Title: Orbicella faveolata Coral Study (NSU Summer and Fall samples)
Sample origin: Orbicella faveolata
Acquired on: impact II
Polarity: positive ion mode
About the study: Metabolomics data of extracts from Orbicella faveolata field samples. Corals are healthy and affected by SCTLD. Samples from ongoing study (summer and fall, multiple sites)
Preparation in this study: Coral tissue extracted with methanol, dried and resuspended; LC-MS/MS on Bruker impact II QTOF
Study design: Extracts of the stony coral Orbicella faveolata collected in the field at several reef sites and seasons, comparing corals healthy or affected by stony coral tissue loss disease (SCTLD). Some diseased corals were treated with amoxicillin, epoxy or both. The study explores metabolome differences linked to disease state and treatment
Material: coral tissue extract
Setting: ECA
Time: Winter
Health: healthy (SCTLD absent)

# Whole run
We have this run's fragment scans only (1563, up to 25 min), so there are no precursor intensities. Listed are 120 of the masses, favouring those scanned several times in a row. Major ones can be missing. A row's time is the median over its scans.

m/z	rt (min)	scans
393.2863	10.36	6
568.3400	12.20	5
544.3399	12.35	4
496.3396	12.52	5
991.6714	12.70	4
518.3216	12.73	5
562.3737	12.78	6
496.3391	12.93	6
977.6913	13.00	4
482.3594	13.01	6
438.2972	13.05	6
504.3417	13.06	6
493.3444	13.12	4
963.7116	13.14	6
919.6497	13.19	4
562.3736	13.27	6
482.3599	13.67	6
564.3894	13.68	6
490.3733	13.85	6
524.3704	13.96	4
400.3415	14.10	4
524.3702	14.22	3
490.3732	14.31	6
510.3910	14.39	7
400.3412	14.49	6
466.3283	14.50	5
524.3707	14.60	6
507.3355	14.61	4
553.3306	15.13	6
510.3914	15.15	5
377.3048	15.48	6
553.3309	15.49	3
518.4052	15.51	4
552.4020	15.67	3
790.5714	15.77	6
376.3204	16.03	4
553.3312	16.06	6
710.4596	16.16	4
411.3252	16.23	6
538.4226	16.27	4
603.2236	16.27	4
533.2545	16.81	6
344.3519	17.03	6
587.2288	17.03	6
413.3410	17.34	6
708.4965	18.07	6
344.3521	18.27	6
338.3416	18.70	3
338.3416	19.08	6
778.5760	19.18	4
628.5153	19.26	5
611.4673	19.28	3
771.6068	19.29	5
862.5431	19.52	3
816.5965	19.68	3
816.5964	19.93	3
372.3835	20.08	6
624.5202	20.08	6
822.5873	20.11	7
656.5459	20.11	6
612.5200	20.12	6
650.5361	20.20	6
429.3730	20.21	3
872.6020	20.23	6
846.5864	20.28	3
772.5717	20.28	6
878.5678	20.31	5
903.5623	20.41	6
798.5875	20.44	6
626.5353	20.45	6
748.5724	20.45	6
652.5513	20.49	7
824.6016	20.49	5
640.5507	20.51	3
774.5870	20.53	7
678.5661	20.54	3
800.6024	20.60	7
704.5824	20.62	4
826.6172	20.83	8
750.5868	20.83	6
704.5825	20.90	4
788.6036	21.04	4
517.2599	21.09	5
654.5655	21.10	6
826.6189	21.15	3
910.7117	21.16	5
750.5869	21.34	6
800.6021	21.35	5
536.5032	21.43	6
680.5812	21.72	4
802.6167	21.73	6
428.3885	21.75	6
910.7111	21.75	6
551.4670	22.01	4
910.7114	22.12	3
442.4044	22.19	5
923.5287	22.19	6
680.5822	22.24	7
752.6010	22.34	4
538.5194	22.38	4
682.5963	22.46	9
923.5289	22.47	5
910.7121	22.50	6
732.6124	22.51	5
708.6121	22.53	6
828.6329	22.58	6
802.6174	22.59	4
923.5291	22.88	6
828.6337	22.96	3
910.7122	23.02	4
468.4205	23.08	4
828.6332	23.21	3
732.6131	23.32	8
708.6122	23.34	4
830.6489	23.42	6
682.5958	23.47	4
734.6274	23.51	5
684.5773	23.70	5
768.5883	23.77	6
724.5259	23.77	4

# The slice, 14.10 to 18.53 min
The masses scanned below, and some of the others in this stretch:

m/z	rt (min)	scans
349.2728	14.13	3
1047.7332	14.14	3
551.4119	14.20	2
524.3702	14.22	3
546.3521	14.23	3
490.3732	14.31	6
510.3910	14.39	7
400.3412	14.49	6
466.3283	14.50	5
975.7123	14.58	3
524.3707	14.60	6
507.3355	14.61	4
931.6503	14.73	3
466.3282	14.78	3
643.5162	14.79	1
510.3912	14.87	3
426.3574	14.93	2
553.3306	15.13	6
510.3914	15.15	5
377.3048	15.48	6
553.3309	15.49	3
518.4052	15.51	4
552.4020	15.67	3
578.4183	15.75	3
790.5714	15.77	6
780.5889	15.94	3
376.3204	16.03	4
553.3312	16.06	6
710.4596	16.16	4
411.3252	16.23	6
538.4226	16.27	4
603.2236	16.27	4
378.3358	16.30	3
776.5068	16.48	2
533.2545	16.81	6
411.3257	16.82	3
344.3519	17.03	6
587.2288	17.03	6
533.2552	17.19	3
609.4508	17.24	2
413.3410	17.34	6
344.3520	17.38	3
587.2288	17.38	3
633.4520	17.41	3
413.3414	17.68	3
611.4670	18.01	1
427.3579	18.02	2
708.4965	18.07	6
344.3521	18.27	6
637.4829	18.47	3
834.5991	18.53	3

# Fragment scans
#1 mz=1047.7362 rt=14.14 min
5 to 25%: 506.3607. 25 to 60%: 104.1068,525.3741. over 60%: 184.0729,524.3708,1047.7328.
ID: The ion is C52H109N2O14P2+.

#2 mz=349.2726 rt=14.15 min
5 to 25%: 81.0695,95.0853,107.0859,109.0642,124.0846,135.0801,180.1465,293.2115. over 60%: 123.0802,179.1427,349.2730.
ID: The ion is C22H37O3+.
Fragment ions: m/z 349.2730 C22H37O3+ (precursor); m/z 293.2115 C18H29O3+ (C4H8 lost); m/z 179.1427 C12H19O+; m/z 135.0801 C9H11O+; m/z 123.0802 C8H11O+; m/z 109.0642 C7H9O+; m/z 107.0859 C8H11+; m/z 95.0853 C7H11+; m/z 81.0695 C6H9+

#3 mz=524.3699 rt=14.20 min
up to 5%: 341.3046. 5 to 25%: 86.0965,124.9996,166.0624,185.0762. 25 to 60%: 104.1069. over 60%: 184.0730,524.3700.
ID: Level 3: LPC 18:0 | C26H54NO7P | [M+H]+.
Fragment ions: m/z 524.3700 C26H55NO7P+ (precursor); m/z 341.3046 C21H41O3+; m/z 166.0624 C5H13NO3P+; m/z 124.9996 C2H6O4P+; m/z 104.1069 C5H14NO+; m/z 86.0965 C5H12N+

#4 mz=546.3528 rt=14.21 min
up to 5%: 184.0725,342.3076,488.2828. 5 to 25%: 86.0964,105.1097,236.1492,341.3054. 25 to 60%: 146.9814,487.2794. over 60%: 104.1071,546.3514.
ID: Elutes with scan 3, and together they fit one molecule, C26H54NO7P, as [M+H]+ there and [M+Na]+ here. The ion is then C26H54NNaO7P+.
Fragment ions: m/z 546.3514 C26H54NNaO7P+ (precursor); m/z 487.2794 C23H45NaO7P+ (C3H9N lost); m/z 341.3054 C21H41O3+; m/z 146.9814 C2H5NaO4P+; m/z 104.1071 C5H14NO+; m/z 86.0964 C5H12N+

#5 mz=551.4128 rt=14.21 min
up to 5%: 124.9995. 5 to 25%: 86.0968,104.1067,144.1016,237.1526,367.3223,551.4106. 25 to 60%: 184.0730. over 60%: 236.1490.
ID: Small ions: 144.1016 C7H14NO2+, 104.1067 C5H14NO+, 86.0968 C5H12N+. Formula: undetermined. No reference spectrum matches.

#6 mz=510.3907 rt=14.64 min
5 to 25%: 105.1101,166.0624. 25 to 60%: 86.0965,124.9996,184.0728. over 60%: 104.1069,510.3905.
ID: Lipid LPC O-18:0 (C26H56NO6P, [M+H]+), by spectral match.
Fragment ions: m/z 510.3905 C26H57NO6P+ (precursor); m/z 166.0624 C5H13NO3P+; m/z 124.9996 C2H6O4P+; m/z 104.1069 C5H14NO+; m/z 86.0965 C5H12N+

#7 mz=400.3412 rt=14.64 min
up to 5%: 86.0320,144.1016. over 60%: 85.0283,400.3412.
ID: acylcarnitine; CAR 16:0; C23H45NO4; [M+H]+.
Fragment ions: m/z 400.3412 C23H46NO4+ (precursor); m/z 144.1016 C7H14NO2+; m/z 85.0283 C4H5O2+

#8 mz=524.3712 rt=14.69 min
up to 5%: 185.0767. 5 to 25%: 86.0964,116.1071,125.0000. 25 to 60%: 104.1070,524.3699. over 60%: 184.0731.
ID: LPC 18:0, C26H54NO7P, [M+H]+; lysophosphatidylcholine by its class-specific fragments.
Fragment ions: m/z 524.3699 C26H55NO7P+ (precursor); m/z 125.0000 C2H6O4P+; m/z 116.1071 C6H14NO+; m/z 104.1070 C5H14NO+; m/z 86.0964 C5H12N+

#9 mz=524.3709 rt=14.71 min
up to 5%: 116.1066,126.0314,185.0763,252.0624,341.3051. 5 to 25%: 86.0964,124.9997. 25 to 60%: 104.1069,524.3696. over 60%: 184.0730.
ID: lysophosphatidylcholine; LPC 18:0; C26H54NO7P; [M+H]+.
Fragment ions: m/z 524.3696 C26H55NO7P+ (precursor); m/z 341.3051 C21H41O3+; m/z 252.0624 C8H15NO6P+; m/z 126.0314 C2H9NO3P+; m/z 124.9997 C2H6O4P+; m/z 116.1066 C6H14NO+; m/z 104.1069 C5H14NO+; m/z 86.0964 C5H12N+

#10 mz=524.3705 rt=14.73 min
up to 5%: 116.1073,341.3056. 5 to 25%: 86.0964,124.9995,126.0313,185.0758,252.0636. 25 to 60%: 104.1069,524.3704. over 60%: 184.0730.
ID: lysophosphatidylcholine; LPC 18:0; C26H54NO7P; [M+H]+.
Fragment ions: m/z 524.3704 C26H55NO7P+ (precursor); m/z 341.3056 C21H41O3+; m/z 252.0636 C8H15NO6P+; m/z 126.0313 C2H9NO3P+; m/z 124.9995 C2H6O4P+; m/z 116.1073 C6H14NO+; m/z 104.1069 C5H14NO+; m/z 86.0964 C5H12N+

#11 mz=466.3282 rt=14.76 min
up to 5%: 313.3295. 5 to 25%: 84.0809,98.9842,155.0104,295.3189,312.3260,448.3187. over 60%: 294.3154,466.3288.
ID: The ion is C23H49NO6P+.
Fragment ions: m/z 466.3288 C23H49NO6P+ (precursor); m/z 448.3187 C23H47NO5P+ (H2O lost); m/z 312.3260 C20H42NO+; m/z 294.3154 C20H40N+; m/z 155.0104 C3H8O5P+; m/z 98.9842 H4O4P+; m/z 84.0809 C5H10N+

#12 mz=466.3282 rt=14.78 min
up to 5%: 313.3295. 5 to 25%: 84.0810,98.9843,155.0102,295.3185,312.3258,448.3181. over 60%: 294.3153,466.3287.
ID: The ion is C23H49NO6P+.
Fragment ions: m/z 466.3287 C23H49NO6P+ (precursor); m/z 448.3181 C23H47NO5P+ (H2O lost); m/z 312.3258 C20H42NO+; m/z 294.3153 C20H40N+; m/z 155.0102 C3H8O5P+; m/z 98.9843 H4O4P+; m/z 84.0810 C5H10N+

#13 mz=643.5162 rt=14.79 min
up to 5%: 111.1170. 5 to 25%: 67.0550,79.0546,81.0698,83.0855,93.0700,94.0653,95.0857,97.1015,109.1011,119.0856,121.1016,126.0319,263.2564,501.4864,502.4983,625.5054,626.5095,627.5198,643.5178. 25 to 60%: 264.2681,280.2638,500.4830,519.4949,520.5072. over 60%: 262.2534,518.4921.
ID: C36H72N2O5P+; most likely C36H71N2O5P as [M+H]+. No structure assigned.
Fragment ions: m/z 643.5178 C36H72N2O5P+ (precursor); m/z 625.5054 C36H70N2O4P+ (H2O lost); m/z 520.5072 C34H66NO2+; m/z 518.4921 C34H64NO2+; m/z 502.4983 C34H64NO+; m/z 500.4830 C34H62NO+; m/z 280.2638 C18H34NO+; m/z 264.2681 C18H34N+; m/z 262.2534 C18H32N+; m/z 126.0319 C2H9NO3P+; m/z 121.1016 C9H13+; m/z 119.0856 C9H11+; m/z 111.1170 C8H15+; m/z 109.1011 C8H13+; m/z 97.1015 C7H13+; m/z 95.0857 C7H11+; m/z 94.0653 C6H8N+; m/z 93.0700 C7H9+; m/z 83.0855 C6H11+; m/z 81.0698 C6H9+; m/z 79.0546 C6H7+; m/z 67.0550 C5H7+

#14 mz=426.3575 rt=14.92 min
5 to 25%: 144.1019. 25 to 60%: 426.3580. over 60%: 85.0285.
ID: The ion is C25H48NO4+.
Fragment ions: m/z 426.3580 C25H48NO4+ (precursor); m/z 144.1019 C7H14NO2+; m/z 85.0285 C4H5O2+

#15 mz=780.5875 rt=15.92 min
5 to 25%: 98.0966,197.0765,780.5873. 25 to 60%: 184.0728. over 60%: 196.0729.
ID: Ion formula probably C45H83NO7P+.
Fragment ions: m/z 780.5873 C45H83NO7P+ (precursor); m/z 196.0729 C6H15NO4P+; m/z 98.0966 C6H12N+

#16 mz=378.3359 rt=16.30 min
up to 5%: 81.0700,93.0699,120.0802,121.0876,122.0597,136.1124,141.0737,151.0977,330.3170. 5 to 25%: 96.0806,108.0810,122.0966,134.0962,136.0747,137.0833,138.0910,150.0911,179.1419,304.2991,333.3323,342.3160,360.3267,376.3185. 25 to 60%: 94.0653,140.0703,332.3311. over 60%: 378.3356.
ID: C24H44NO2+; most likely C24H43NO2 as [M+H]+. No structure assigned.
Fragment ions: m/z 378.3356 C24H44NO2+ (precursor); m/z 360.3267 C24H42NO+ (H2O lost); m/z 342.3160 C24H40N+ (2 H2O lost); m/z 332.3311 C23H42N+ (CH2O2 lost); m/z 304.2991 C21H38N+ (C3H6O2 lost); m/z 150.0911 C9H12NO+; m/z 140.0703 C7H10NO2+; m/z 138.0910 C8H12NO+; m/z 137.0833 C8H11NO+•; m/z 136.1124 C9H14N+; m/z 136.0747 C8H10NO+; m/z 134.0962 C9H12N+; m/z 122.0966 C8H12N+; m/z 122.0597 C7H8NO+; m/z 120.0802 C8H10N+; m/z 108.0810 C7H10N+; m/z 96.0806 C6H10N+; m/z 94.0653 C6H8N+; m/z 93.0699 C7H9+; m/z 81.0700 C6H9+

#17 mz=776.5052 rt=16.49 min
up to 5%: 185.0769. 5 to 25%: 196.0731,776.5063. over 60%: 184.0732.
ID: Ion formula probably C40H75NO11P+.
Fragment ions: m/z 776.5063 C40H75NO11P+ (precursor); m/z 196.0731 C6H15NO4P+
Candidates for C40H74NO11P [M+H]+, with the chance of each: CCCCCCCCCCCCCC(=O)OCC(COP(=O)([O-])OCC[N+](C)(C)C)OC(=O)CC=CCC1C(O)CC(O)C1C=CC(O)CCCCC (0.07); CCCCCCCCCCCCCC(=O)OC(COC(=O)CC=CCC1C(O)CC(O)C1C=CC(O)CCCCC)COP(=O)([O-])OCC[N+](C)(C)C (0.05); not listed (0.88)

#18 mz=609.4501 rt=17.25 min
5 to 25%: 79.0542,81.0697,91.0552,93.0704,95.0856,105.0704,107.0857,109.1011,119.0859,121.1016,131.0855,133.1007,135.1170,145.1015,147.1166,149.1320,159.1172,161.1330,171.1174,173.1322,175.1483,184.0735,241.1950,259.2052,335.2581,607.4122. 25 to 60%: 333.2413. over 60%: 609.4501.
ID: Level 4: C39H60O5 | [M+H]+.
Fragment ions: m/z 609.4501 C39H61O5+ (precursor); m/z 335.2581 C21H35O3+; m/z 333.2413 C21H33O3+; m/z 259.2052 C18H27O+; m/z 241.1950 C18H25+; m/z 175.1483 C13H19+; m/z 173.1322 C13H17+; m/z 171.1174 C13H15+; m/z 161.1330 C12H17+; m/z 159.1172 C12H15+; m/z 149.1320 C11H17+; m/z 147.1166 C11H15+; m/z 145.1015 C11H13+; m/z 135.1170 C10H15+; m/z 133.1007 C10H13+; m/z 131.0855 C10H11+; m/z 121.1016 C9H13+; m/z 119.0859 C9H11+; m/z 109.1011 C8H13+; m/z 107.0857 C8H11+; m/z 105.0704 C8H9+; m/z 95.0856 C7H11+; m/z 93.0704 C7H9+; m/z 81.0697 C6H9+; m/z 79.0542 C6H7+

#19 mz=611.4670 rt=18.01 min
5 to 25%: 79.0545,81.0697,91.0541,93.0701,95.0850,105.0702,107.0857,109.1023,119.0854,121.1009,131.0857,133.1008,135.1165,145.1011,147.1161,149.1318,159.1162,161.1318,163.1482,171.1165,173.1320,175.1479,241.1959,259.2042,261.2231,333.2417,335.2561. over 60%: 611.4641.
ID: The ion is C39H63O5+.
Fragment ions: m/z 611.4641 C39H63O5+ (precursor); m/z 333.2417 C21H33O3+; m/z 241.1959 C18H25+; m/z 175.1479 C13H19+; m/z 173.1320 C13H17+; m/z 171.1165 C13H15+; m/z 163.1482 C12H19+; m/z 161.1318 C12H17+; m/z 159.1162 C12H15+; m/z 149.1318 C11H17+; m/z 147.1161 C11H15+; m/z 145.1011 C11H13+; m/z 135.1165 C10H15+; m/z 133.1008 C10H13+; m/z 131.0857 C10H11+; m/z 121.1009 C9H13+; m/z 119.0854 C9H11+; m/z 107.0857 C8H11+; m/z 105.0702 C8H9+; m/z 95.0850 C7H11+; m/z 93.0701 C7H9+; m/z 91.0541 C7H7+; m/z 81.0697 C6H9+; m/z 79.0545 C6H7+

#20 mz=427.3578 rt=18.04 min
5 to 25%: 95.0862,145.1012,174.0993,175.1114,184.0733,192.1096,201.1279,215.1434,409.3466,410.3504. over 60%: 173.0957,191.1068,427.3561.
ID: C29H47O2+; most likely C29H46O2 as [M+H]+. No structure assigned.
Fragment ions: m/z 427.3561 C29H47O2+ (precursor); m/z 409.3466 C29H45O+ (H2O lost); m/z 215.1434 C15H19O+; m/z 201.1279 C14H17O+; m/z 191.1068 C12H15O2+; m/z 175.1114 C12H15O+; m/z 173.0957 C12H13O+; m/z 145.1012 C11H13+; m/z 95.0862 C7H11+
Candidates for C29H46O2 [M+H]+, with the chance of each: CCC(CCC(C)C1CCC2C3=C(CCC21C)C1(C)CCC(O)CC1=CC3=O)C(C)C (0.31); not listed (0.69)

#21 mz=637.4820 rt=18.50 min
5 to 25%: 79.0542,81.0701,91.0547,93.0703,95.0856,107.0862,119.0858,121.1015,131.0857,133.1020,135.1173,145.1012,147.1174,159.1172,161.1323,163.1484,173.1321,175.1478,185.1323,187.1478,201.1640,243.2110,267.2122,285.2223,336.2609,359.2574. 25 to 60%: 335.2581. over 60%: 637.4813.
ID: C41H65O5+; most likely C41H64O5 as [M+H]+. No structure assigned.
Fragment ions: m/z 637.4813 C41H65O5+ (precursor); m/z 359.2574 C23H35O3+; m/z 335.2581 C21H35O3+; m/z 285.2223 C20H29O+; m/z 243.2110 C18H27+; m/z 201.1640 C15H21+; m/z 187.1478 C14H19+; m/z 185.1323 C14H17+; m/z 175.1478 C13H19+; m/z 173.1321 C13H17+; m/z 163.1484 C12H19+; m/z 161.1323 C12H17+; m/z 159.1172 C12H15+; m/z 147.1174 C11H15+; m/z 145.1012 C11H13+; m/z 135.1173 C10H15+; m/z 133.1020 C10H13+; m/z 131.0857 C10H11+; m/z 121.1015 C9H13+; m/z 119.0858 C9H11+; m/z 107.0862 C8H11+; m/z 95.0856 C7H11+; m/z 93.0703 C7H9+; m/z 91.0547 C7H7+; m/z 81.0701 C6H9+; m/z 79.0542 C6H7+

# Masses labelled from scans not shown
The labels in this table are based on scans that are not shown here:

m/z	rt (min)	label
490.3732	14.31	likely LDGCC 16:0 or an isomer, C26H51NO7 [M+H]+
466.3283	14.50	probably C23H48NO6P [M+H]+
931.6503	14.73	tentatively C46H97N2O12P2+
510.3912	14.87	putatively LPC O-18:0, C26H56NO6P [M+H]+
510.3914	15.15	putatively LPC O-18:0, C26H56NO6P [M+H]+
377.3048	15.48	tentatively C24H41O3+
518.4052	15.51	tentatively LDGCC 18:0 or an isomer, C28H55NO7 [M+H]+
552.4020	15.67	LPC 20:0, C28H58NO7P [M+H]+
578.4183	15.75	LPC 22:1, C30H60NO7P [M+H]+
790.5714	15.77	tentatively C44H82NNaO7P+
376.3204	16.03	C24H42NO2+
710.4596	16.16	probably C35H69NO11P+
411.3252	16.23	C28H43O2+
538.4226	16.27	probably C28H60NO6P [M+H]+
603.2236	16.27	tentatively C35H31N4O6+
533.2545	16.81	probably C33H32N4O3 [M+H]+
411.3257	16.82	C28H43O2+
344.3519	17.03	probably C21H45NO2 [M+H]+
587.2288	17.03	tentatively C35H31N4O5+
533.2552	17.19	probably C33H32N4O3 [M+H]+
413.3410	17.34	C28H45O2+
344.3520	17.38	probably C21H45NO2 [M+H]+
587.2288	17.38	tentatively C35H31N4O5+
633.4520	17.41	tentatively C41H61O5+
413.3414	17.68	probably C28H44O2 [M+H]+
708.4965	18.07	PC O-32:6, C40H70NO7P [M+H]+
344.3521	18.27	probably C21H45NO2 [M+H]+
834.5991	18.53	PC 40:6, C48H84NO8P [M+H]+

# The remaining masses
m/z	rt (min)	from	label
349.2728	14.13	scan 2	C22H37O3+
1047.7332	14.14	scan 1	probably C52H109N2O14P2+
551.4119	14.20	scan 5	unlabelled
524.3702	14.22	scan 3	LPC 18:0, C26H54NO7P [M+H]+
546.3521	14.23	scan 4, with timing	probably [M+Na]+ of the molecule that gives 524.3702 (LPC 18:0)
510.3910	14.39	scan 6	putatively LPC O-18:0, C26H56NO6P [M+H]+
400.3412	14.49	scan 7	CAR 16:0, C23H45NO4 [M+H]+
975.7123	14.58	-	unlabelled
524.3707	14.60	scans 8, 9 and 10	LPC 18:0, C26H54NO7P [M+H]+
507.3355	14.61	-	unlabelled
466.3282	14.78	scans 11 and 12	C23H49NO6P+
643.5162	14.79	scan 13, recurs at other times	probably C36H71N2O5P [M+H]+ (perhaps background, or a peak's tail)
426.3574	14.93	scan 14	C25H48NO4+
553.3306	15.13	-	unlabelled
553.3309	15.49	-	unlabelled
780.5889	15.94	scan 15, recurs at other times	tentatively C45H83NO7P+ (perhaps background, or a peak's tail)
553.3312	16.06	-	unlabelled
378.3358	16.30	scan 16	probably C24H43NO2 [M+H]+
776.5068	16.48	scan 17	tentatively C40H75NO11P+
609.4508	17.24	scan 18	probably C39H60O5 [M+H]+
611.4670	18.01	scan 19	C39H63O5+
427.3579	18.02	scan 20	probably C29H46O2 [M+H]+
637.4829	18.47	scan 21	probably C41H64O5 [M+H]+

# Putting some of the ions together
- At 14.22 min, 2 masses probably come from one molecule, LPC 18:0 (C26H54NO7P): 524.3702 [M+H]+ and 546.3521 [M+Na]+.